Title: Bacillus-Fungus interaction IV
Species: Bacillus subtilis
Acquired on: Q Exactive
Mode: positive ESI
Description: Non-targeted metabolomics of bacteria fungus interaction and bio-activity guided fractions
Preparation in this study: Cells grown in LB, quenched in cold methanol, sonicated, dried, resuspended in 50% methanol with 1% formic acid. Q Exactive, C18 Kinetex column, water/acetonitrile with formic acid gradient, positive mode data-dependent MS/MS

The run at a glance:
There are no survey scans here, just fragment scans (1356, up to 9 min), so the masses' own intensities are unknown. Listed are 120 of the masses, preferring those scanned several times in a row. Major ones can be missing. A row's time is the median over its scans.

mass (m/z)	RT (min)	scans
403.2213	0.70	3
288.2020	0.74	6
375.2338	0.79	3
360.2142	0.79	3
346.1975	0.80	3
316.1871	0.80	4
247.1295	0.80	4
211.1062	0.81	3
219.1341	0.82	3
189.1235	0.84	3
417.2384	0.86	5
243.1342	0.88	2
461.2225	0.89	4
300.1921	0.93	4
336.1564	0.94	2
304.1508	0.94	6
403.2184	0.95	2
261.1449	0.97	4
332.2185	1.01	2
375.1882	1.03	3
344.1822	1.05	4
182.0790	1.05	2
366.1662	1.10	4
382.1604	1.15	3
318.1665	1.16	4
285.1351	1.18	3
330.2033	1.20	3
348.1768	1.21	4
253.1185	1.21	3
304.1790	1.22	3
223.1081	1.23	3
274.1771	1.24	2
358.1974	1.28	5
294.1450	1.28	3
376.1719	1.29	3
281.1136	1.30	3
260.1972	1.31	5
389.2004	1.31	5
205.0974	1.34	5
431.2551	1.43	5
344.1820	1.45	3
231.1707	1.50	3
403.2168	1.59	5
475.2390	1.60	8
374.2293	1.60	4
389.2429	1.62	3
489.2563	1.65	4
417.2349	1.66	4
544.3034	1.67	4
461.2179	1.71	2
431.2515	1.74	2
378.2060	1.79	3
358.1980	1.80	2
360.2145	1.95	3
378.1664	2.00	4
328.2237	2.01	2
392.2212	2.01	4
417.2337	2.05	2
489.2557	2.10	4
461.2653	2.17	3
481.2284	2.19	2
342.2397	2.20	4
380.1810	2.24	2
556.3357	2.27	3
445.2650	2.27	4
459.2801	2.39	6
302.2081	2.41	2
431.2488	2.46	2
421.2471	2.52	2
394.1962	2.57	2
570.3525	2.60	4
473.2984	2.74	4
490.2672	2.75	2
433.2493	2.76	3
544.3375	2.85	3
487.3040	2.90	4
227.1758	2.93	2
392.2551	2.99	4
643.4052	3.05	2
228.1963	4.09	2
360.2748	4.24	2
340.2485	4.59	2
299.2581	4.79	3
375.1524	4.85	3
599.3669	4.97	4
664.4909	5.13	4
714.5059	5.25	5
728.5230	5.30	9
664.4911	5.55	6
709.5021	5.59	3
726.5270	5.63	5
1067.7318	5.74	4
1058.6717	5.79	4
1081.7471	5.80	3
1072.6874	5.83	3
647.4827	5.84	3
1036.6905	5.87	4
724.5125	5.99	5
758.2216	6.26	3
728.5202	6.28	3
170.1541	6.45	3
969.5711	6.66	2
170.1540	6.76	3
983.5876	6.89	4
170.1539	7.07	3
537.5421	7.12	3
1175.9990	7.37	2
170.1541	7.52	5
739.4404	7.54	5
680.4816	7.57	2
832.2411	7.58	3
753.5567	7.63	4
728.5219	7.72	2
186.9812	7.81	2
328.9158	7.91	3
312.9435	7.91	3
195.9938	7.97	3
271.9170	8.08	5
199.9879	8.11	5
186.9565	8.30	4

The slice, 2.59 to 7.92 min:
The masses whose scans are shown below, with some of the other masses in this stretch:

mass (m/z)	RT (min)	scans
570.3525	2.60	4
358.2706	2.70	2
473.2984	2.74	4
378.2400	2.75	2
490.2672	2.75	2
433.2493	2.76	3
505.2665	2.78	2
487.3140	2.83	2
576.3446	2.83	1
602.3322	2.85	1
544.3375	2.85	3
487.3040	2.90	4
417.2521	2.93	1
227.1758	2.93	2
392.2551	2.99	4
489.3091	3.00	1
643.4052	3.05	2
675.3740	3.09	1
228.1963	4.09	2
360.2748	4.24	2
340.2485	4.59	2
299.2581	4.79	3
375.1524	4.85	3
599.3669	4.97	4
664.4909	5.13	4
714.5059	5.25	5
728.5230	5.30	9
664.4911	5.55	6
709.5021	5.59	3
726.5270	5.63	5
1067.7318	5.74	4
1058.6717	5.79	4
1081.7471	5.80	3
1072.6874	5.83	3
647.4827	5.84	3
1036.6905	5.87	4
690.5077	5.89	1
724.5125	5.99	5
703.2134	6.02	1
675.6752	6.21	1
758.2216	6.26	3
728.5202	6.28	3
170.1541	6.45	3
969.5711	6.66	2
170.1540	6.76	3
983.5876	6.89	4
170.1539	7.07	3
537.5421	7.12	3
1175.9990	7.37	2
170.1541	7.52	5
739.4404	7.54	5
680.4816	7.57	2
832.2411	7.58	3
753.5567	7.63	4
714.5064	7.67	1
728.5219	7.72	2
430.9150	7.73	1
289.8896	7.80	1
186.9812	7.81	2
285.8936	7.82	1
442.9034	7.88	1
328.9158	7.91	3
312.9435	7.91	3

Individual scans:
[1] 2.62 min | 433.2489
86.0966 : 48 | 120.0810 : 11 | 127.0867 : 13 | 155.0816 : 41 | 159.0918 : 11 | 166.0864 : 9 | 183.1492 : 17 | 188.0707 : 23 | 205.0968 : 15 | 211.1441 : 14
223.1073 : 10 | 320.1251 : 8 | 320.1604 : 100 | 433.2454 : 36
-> By mass alone: 159.0918 C10H11N2+, 120.0810 C8H10N+, 86.0966 C5H12N+. Often a marker: 86.0966 (leucine or isoleucine immonium); isomers are possible.

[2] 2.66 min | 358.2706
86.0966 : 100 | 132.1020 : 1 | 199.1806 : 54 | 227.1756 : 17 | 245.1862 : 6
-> Ion C18H36N3O4+, likely [M+H]+ of C18H35N3O4; structure open. Estimated probability 0.99.
Chance of each structure for C18H35N3O4 [M+H]+:
  Leu-leu-leu, CC(C)CC(N)C(=O)NC(CC(C)C)C(=O)NC(CC(C)C)C(=O)O (0.15)
  Ile-Ile-Ile, CCC(C)C(N)C(=O)NC(C(=O)NC(C(=O)O)C(C)CC)C(C)CC (0.04)
  none of these (0.81)
Peak formulas, by exact mass:
  245.1862 C12H25N2O3+
  227.1756 C12H23N2O2+
  199.1806 C11H23N2O+
  86.0966 C5H12N+

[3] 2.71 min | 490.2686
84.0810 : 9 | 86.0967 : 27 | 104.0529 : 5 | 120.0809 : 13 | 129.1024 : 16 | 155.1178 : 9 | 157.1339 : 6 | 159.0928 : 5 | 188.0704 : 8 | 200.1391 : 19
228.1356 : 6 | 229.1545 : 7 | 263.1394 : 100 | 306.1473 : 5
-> Ion C24H36N5O6+, likely [M+H]+ of C24H35N5O6; structure open. Estimated probability 0.90.
Chance of each structure for C24H35N5O6 [M+H]+:
  CCC(C)C(NC(=O)C(N)CC(N)=O)C(=O)N1CCCC1C(=O)NC(Cc1ccccc1)C(=O)O (in silico) (0.09)
  CC(C)CC(NC(=O)C(N)CC(N)=O)C(=O)N1CCCC1C(=O)NC(Cc1ccccc1)C(=O)O (in silico) (0.04)
  none of these (0.87)
Peak formulas, by exact mass:
  263.1394 C14H19N2O3+
  229.1545 C11H21N2O3+
  200.1391 C9H18N3O2+
  188.0704 C11H10NO2+
  159.0928 C10H11N2+
  157.1339 C8H17N2O+
  155.1178 C8H15N2O+
  129.1024 C6H13N2O+
  120.0809 C8H10N+
  86.0967 C5H12N+
  84.0810 C5H10N+

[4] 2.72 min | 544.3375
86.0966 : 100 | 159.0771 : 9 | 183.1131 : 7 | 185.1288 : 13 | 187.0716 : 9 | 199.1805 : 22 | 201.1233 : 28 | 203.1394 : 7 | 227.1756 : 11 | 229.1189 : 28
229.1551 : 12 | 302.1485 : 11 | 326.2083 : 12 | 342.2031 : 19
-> Ion C25H46N5O8+, likely [M+H]+ of C25H45N5O8; structure open. This scan alone may not settle the call. Estimated probability 0.73.
Peak formulas, by exact mass:
  342.2031 C16H28N3O5+
  326.2083 C16H28N3O4+
  302.1485 C13H22N2O6+•
  229.1551 C11H21N2O3+
  229.1189 C10H17N2O4+
  227.1756 C12H23N2O2+
  203.1394 C9H19N2O3+
  201.1233 C9H17N2O3+
  199.1805 C11H23N2O+
  187.0716 C7H11N2O4+
  185.1288 C9H17N2O2+
  183.1131 C9H15N2O2+
  159.0771 C6H11N2O3+
  86.0966 C5H12N+

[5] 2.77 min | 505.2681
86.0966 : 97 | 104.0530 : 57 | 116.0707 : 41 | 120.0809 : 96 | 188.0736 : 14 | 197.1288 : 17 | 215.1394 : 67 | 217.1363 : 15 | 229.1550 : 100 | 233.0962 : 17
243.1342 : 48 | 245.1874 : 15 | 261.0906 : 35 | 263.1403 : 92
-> Ion formula probably C25H37N4O7+. Estimated probability 0.51.
Peak formulas, by exact mass:
  263.1403 C14H19N2O3+
  261.0906 C18H13O2+
  245.1874 C12H25N2O3+
  243.1342 C11H19N2O4+
  233.0962 C17H13O+
  229.1550 C11H21N2O3+
  215.1394 C10H19N2O3+
  197.1288 C10H17N2O2+
  120.0809 C8H10N+
  116.0707 C5H10NO2+
  86.0966 C5H12N+

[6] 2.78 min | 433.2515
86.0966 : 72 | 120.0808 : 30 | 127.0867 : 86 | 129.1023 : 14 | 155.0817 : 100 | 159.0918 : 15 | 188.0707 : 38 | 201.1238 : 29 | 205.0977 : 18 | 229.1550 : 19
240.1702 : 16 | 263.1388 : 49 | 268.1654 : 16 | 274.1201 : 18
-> By mass alone: 159.0918 C10H11N2+, 120.0808 C8H10N+, 86.0966 C5H12N+. Often a marker: 159.0918 (tryptophan immonium), 120.0808 (phenylalanine immonium), 86.0966 (leucine or isoleucine immonium); isomers are possible.

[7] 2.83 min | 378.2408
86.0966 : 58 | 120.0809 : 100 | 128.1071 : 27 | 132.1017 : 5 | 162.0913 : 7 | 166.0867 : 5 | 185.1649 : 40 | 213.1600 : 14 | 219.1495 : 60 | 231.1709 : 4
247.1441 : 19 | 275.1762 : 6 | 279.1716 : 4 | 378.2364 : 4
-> [M+H]+ of C20H31N3O4; a weak lead is Val-Leu-Phe, CC(C)CC(NC(=O)C(N)C(C)C)C(=O)NC(Cc1ccccc1)C(=O)O or something close to it. Estimated probability 0.51. Class: Polypeptides.
Peak formulas, by exact mass:
  378.2364 C20H32N3O4+ precursor
  279.1716 C15H23N2O3+
  275.1762 C16H23N2O2+
  247.1441 C14H19N2O2+
  219.1495 C13H19N2O+
  213.1600 C11H21N2O2+
  185.1649 C10H21N2O+
  166.0867 C9H12NO2+
  162.0913 C10H12NO+
  132.1017 C6H14NO2+
  128.1071 C7H14NO+
  120.0809 C8H10N+
  86.0966 C5H12N+

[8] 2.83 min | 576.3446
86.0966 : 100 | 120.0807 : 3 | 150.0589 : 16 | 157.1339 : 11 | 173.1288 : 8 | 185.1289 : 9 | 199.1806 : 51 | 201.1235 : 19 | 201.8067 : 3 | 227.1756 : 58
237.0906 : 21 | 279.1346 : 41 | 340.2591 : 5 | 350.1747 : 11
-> Ion C26H50N5O7S+, likely [M+H]+ of C26H49N5O7S; structure open. Estimated probability 0.83.
Peak formulas, by exact mass:
  350.1747 C14H28N3O5S+
  340.2591 C18H34N3O3+
  279.1346 C14H19N2O4+
  227.1756 C12H23N2O2+
  201.1235 C9H17N2O3+
  199.1806 C11H23N2O+
  185.1289 C9H17N2O2+
  173.1288 C8H17N2O2+
  157.1339 C8H17N2O+
  150.0589 C5H12NO2S+
  86.0966 C5H12N+

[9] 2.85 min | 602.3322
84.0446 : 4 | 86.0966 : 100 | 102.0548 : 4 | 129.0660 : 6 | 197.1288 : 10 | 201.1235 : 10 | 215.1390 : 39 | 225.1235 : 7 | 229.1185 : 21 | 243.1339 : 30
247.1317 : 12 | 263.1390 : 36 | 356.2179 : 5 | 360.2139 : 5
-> By mass alone: 129.0660 C5H9N2O2+, 86.0966 C5H12N+. Often a marker: 86.0966 (leucine or isoleucine immonium); isomers are possible.

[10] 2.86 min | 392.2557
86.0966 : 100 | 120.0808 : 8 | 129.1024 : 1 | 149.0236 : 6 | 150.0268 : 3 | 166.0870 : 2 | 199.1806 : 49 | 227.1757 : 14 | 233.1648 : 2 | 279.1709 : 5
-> [M+H]+ of C21H33N3O4; a weak lead is Leu-Leu-Phe, CC(C)CC(N)C(=O)NC(CC(C)C)C(=O)NC(Cc1ccccc1)C(=O)O or something close to it. Estimated probability 0.52.
Chance of each structure for C21H33N3O4 [M+H]+:
  Leu-Leu-Phe, CC(C)CC(N)C(=O)NC(CC(C)C)C(=O)NC(Cc1ccccc1)C(=O)O (0.21)
  Ile-Leu-Phe, CCC(C)C(N)C(=O)NC(CC(C)C)C(=O)NC(Cc1ccccc1)C(=O)O (0.05)
  Leu-Ile-Phe, CCC(C)C(NC(=O)C(N)CC(C)C)C(=O)NC(Cc1ccccc1)C(=O)O (0.05)
  Ile-Ile-Phe, CCC(C)C(N)C(=O)NC(C(=O)NC(Cc1ccccc1)C(=O)O)C(C)CC (0.04)
  none of these (0.65)
Peak formulas, by exact mass:
  279.1709 C15H23N2O3+
  227.1757 C12H23N2O2+
  199.1806 C11H23N2O+
  149.0236 C8H5O3+
  120.0808 C8H10N+
  86.0966 C5H12N+

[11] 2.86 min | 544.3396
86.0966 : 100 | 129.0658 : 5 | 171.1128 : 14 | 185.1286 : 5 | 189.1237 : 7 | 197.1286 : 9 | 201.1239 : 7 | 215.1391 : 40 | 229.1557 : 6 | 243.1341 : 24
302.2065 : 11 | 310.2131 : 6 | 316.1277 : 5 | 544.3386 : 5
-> By mass alone: 129.0658 C5H9N2O2+, 86.0966 C5H12N+. Often a marker: 86.0966 (leucine or isoleucine immonium); isomers are possible.

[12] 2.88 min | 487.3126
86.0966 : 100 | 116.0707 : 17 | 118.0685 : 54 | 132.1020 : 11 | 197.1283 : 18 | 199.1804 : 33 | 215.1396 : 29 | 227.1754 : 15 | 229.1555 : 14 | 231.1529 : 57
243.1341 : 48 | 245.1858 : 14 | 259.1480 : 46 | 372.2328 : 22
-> Ion C23H43N4O7+, likely [M+H]+ of C23H42N4O7; structure open. This scan alone may not settle the call. Estimated probability 0.88.
Peak formulas, by exact mass:
  259.1480 C20H19+
  245.1858 C12H25N2O3+
  243.1341 C11H19N2O4+
  229.1555 C11H21N2O3+
  227.1754 C12H23N2O2+
  215.1396 C10H19N2O3+
  199.1804 C11H23N2O+
  197.1283 C10H17N2O2+
  132.1020 C6H14NO2+
  116.0707 C5H10NO2+
  86.0966 C5H12N+

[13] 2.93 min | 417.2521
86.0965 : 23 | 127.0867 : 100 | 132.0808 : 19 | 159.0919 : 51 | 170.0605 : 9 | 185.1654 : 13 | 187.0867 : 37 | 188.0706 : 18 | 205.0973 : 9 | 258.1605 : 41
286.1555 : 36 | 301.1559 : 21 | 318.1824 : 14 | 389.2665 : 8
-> [M+H]+ of C22H32N4O4; a weak lead is CC(C)CC(NC(=O)C(N)C(C)C)C(=O)NC(Cc1c[nH]c2ccccc12)C(=O)O or something close to it. Estimated probability 0.52. Class: Polypeptides.
Peak formulas, by exact mass:
  318.1824 C17H24N3O3+
  301.1559 C17H21N2O3+
  286.1555 C16H20N3O2+
  258.1605 C15H20N3O+
  205.0973 C11H13N2O2+
  188.0706 C11H10NO2+
  187.0867 C11H11N2O+
  185.1654 C10H21N2O+
  170.0605 C11H8NO+
  159.0919 C10H11N2+
  132.0808 C9H10N+
  127.0867 C6H11N2O+
  86.0965 C5H12N+

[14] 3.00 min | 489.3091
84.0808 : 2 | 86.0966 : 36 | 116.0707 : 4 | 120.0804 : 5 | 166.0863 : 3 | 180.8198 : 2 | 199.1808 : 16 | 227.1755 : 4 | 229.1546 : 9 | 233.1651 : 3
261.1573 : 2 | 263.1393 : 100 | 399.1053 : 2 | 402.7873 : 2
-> Ion formula probably C26H41N4O5+. Estimated probability 0.86.
Peak formulas, by exact mass:
  263.1393 C14H19N2O3+
  229.1546 C11H21N2O3+
  227.1755 C12H23N2O2+
  199.1808 C11H23N2O+
  120.0804 C8H10N+
  86.0966 C5H12N+

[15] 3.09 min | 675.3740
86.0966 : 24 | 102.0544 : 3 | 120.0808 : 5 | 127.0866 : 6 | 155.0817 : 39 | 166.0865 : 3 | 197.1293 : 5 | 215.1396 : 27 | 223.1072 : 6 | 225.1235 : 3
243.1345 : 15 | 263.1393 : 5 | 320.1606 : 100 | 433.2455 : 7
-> Ion C33H51N6O9+, likely [M+H]+ of C33H50N6O9; structure open. Estimated probability 0.90. Class: Polypeptides.
Peak formulas, by exact mass:
  320.1606 C16H22N3O4+
  263.1393 C14H19N2O3+
  223.1072 C11H15N2O3+
  215.1396 C10H19N2O3+
  197.1293 C10H17N2O2+
  155.0817 C7H11N2O2+
  127.0866 C6H11N2O+
  120.0808 C8H10N+
  86.0966 C5H12N+

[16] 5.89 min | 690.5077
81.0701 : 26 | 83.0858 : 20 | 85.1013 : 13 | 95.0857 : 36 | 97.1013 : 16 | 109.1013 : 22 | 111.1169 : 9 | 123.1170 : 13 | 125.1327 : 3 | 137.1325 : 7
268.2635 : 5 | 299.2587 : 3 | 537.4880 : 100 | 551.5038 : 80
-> Ion C37H73NO8P+, likely [M+NH4]+ of C37H69O8P; structure open. Estimated probability 0.75.
Chance of each structure for C37H72NO8P [M+H]+:
  CCCCCCCCCCCCCCCC(=O)OCC(COP(=O)(O)CC(N)=O)OC(=O)CCCCCCCCCCCCCCC (0.19)
  none of these (0.81)
Peak formulas, by exact mass:
  551.5038 C35H67O4+
  537.4880 C34H65O4+
  268.2635 C17H34NO+
  137.1325 C10H17+
  123.1170 C9H15+
  111.1169 C8H15+
  109.1013 C8H13+
  97.1013 C7H13+
  95.0857 C7H11+
  85.1013 C6H13+
  83.0858 C6H11+
  81.0701 C6H9+

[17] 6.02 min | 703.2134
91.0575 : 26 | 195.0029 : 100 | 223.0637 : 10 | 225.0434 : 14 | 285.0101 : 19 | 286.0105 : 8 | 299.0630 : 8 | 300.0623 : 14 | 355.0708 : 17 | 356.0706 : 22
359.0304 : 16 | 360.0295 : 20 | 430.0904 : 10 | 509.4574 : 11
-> Reads as siloxane background ion. This scan alone may not settle the call. Estimated probability 0.93.

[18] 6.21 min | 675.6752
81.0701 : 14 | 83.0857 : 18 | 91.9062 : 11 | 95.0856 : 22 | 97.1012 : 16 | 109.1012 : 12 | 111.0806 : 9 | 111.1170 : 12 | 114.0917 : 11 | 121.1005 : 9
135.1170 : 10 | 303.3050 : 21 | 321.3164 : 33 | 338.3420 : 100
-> A weak lead: FA 22:1 amide, C22H43NO, [2M+H]+. Another ion of the same compound would help confirm this. Estimated probability 0.84.
Peak formulas, by exact mass:
  338.3420 C22H44NO+
  321.3164 C22H41O+
  303.3050 C22H39+
  135.1170 C10H15+
  121.1005 C9H13+
  114.0917 C6H12NO+
  111.1170 C8H15+
  111.0806 C7H11O+
  109.1012 C8H13+
  97.1012 C7H13+
  95.0856 C7H11+
  83.0857 C6H11+
  81.0701 C6H9+

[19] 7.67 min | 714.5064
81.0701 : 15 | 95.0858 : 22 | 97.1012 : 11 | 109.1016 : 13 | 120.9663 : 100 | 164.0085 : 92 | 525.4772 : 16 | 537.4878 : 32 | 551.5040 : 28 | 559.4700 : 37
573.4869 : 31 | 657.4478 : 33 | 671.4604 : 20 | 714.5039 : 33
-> The ion is C37H74NNaO8P+. Estimated probability 0.97. Class: Glycerophospholipids.
Peak formulas, by exact mass:
  714.5039 C37H74NNaO8P+ precursor
  671.4604 C35H69NaO8P+
  657.4478 C34H67NaO8P+
  573.4869 C35H66NaO4+
  164.0085 C2H8NNaO4P+
  109.1016 C8H13+
  97.1012 C7H13+
  95.0858 C7H11+
  81.0701 C6H9+

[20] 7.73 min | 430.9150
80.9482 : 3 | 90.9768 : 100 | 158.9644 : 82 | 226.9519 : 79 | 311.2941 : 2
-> Reads as salt cluster ion. Estimated probability 0.84.

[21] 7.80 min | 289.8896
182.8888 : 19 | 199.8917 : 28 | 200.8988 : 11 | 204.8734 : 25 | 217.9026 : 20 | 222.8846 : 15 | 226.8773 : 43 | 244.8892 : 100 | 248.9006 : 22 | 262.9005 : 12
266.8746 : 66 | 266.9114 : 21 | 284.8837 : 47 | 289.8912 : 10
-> Reads as inorganic or metal-containing ion. Estimated probability 0.80.

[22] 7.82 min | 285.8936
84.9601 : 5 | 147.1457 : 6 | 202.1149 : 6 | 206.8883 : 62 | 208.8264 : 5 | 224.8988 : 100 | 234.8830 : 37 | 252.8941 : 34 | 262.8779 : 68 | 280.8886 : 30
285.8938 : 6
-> Reads as inorganic or metal-containing ion. Estimated probability 0.80.

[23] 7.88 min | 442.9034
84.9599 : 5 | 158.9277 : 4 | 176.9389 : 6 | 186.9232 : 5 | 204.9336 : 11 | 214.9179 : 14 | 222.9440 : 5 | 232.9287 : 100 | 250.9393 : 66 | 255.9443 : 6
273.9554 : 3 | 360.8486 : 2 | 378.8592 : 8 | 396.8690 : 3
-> Reads as inorganic or metal-containing ion. Estimated probability 0.80.

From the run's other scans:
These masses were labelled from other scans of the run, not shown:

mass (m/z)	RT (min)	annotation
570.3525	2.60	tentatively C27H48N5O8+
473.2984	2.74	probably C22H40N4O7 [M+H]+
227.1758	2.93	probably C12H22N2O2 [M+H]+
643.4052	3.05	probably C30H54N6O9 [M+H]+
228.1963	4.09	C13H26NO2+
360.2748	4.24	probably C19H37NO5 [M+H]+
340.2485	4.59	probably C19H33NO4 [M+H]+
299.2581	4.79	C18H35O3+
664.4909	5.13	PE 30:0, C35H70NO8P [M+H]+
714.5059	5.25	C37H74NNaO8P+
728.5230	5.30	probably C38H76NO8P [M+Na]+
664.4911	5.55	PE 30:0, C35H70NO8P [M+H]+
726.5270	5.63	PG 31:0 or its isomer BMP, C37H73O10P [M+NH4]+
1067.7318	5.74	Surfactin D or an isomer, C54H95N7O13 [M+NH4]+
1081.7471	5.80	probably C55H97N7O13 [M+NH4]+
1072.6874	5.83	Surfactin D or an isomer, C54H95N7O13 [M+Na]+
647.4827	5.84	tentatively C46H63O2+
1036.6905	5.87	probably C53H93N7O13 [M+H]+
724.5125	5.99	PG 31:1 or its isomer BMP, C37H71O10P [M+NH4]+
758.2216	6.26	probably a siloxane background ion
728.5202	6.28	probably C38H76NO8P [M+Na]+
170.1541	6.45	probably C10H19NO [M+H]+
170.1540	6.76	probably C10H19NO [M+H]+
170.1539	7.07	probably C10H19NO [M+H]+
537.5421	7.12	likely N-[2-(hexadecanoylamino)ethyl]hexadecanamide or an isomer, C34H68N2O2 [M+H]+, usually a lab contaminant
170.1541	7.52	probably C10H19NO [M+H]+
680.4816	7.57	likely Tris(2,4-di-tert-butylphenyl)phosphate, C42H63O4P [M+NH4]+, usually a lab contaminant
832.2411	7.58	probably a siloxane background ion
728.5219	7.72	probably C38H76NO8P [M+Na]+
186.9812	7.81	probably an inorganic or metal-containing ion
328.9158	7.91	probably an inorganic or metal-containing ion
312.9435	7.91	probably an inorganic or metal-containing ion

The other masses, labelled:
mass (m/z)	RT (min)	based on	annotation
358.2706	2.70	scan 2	probably C18H35N3O4 [M+H]+
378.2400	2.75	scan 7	tentatively Val-Leu-Phe or an isomer, C20H31N3O4 [M+H]+
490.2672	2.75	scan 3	probably C24H35N5O6 [M+H]+
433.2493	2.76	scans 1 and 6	unlabelled
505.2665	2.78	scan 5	tentatively C25H37N4O7+
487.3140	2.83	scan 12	probably C23H42N4O7 [M+H]+
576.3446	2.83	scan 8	probably C26H49N5O7S [M+H]+
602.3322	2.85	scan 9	unlabelled
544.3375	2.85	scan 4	probably C25H45N5O8 [M+H]+
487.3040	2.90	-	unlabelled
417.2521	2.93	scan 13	tentatively CC(C)CC(NC(=O)C(N)C(C)C)C(=O)NC(Cc1c[nH]c2ccccc12)C(=O)O or an isomer, C22H32N4O4 [M+H]+
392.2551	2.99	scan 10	tentatively Leu-Leu-Phe or an isomer, C21H33N3O4 [M+H]+
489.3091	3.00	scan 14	tentatively C26H41N4O5+
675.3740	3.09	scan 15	probably C33H50N6O9 [M+H]+
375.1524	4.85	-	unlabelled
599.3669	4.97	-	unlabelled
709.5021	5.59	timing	probably [M+H]+ of the molecule that gives 726.5270 (PG 31:0 or its isomer BMP)
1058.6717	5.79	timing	probably [M+Na]+ of the molecule that gives 1036.6905 (C53H93N7O13)
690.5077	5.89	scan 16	probably C37H69O8P [M+NH4]+
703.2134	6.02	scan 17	probably a siloxane background ion
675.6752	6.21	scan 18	tentatively FA 22:1 amide, C22H43NO [2M+H]+, usually a lab contaminant
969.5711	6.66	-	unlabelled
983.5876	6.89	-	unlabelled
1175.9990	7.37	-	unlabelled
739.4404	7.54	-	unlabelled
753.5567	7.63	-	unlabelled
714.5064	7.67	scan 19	C37H74NNaO8P+
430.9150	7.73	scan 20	probably a salt cluster ion
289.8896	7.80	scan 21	probably an inorganic or metal-containing ion
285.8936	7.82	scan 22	probably an inorganic or metal-containing ion
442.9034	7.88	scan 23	probably an inorganic or metal-containing ion

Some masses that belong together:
- At 5.63 min, 2 masses probably come from one molecule, PG 31:0 or its isomer BMP (C37H73O10P): 726.5270 [M+NH4]+ and 709.5021 [M+H]+.
- At 5.87 min, 2 masses probably come from one molecule, C53H93N7O13: 1036.6905 [M+H]+ and 1058.6717 [M+Na]+.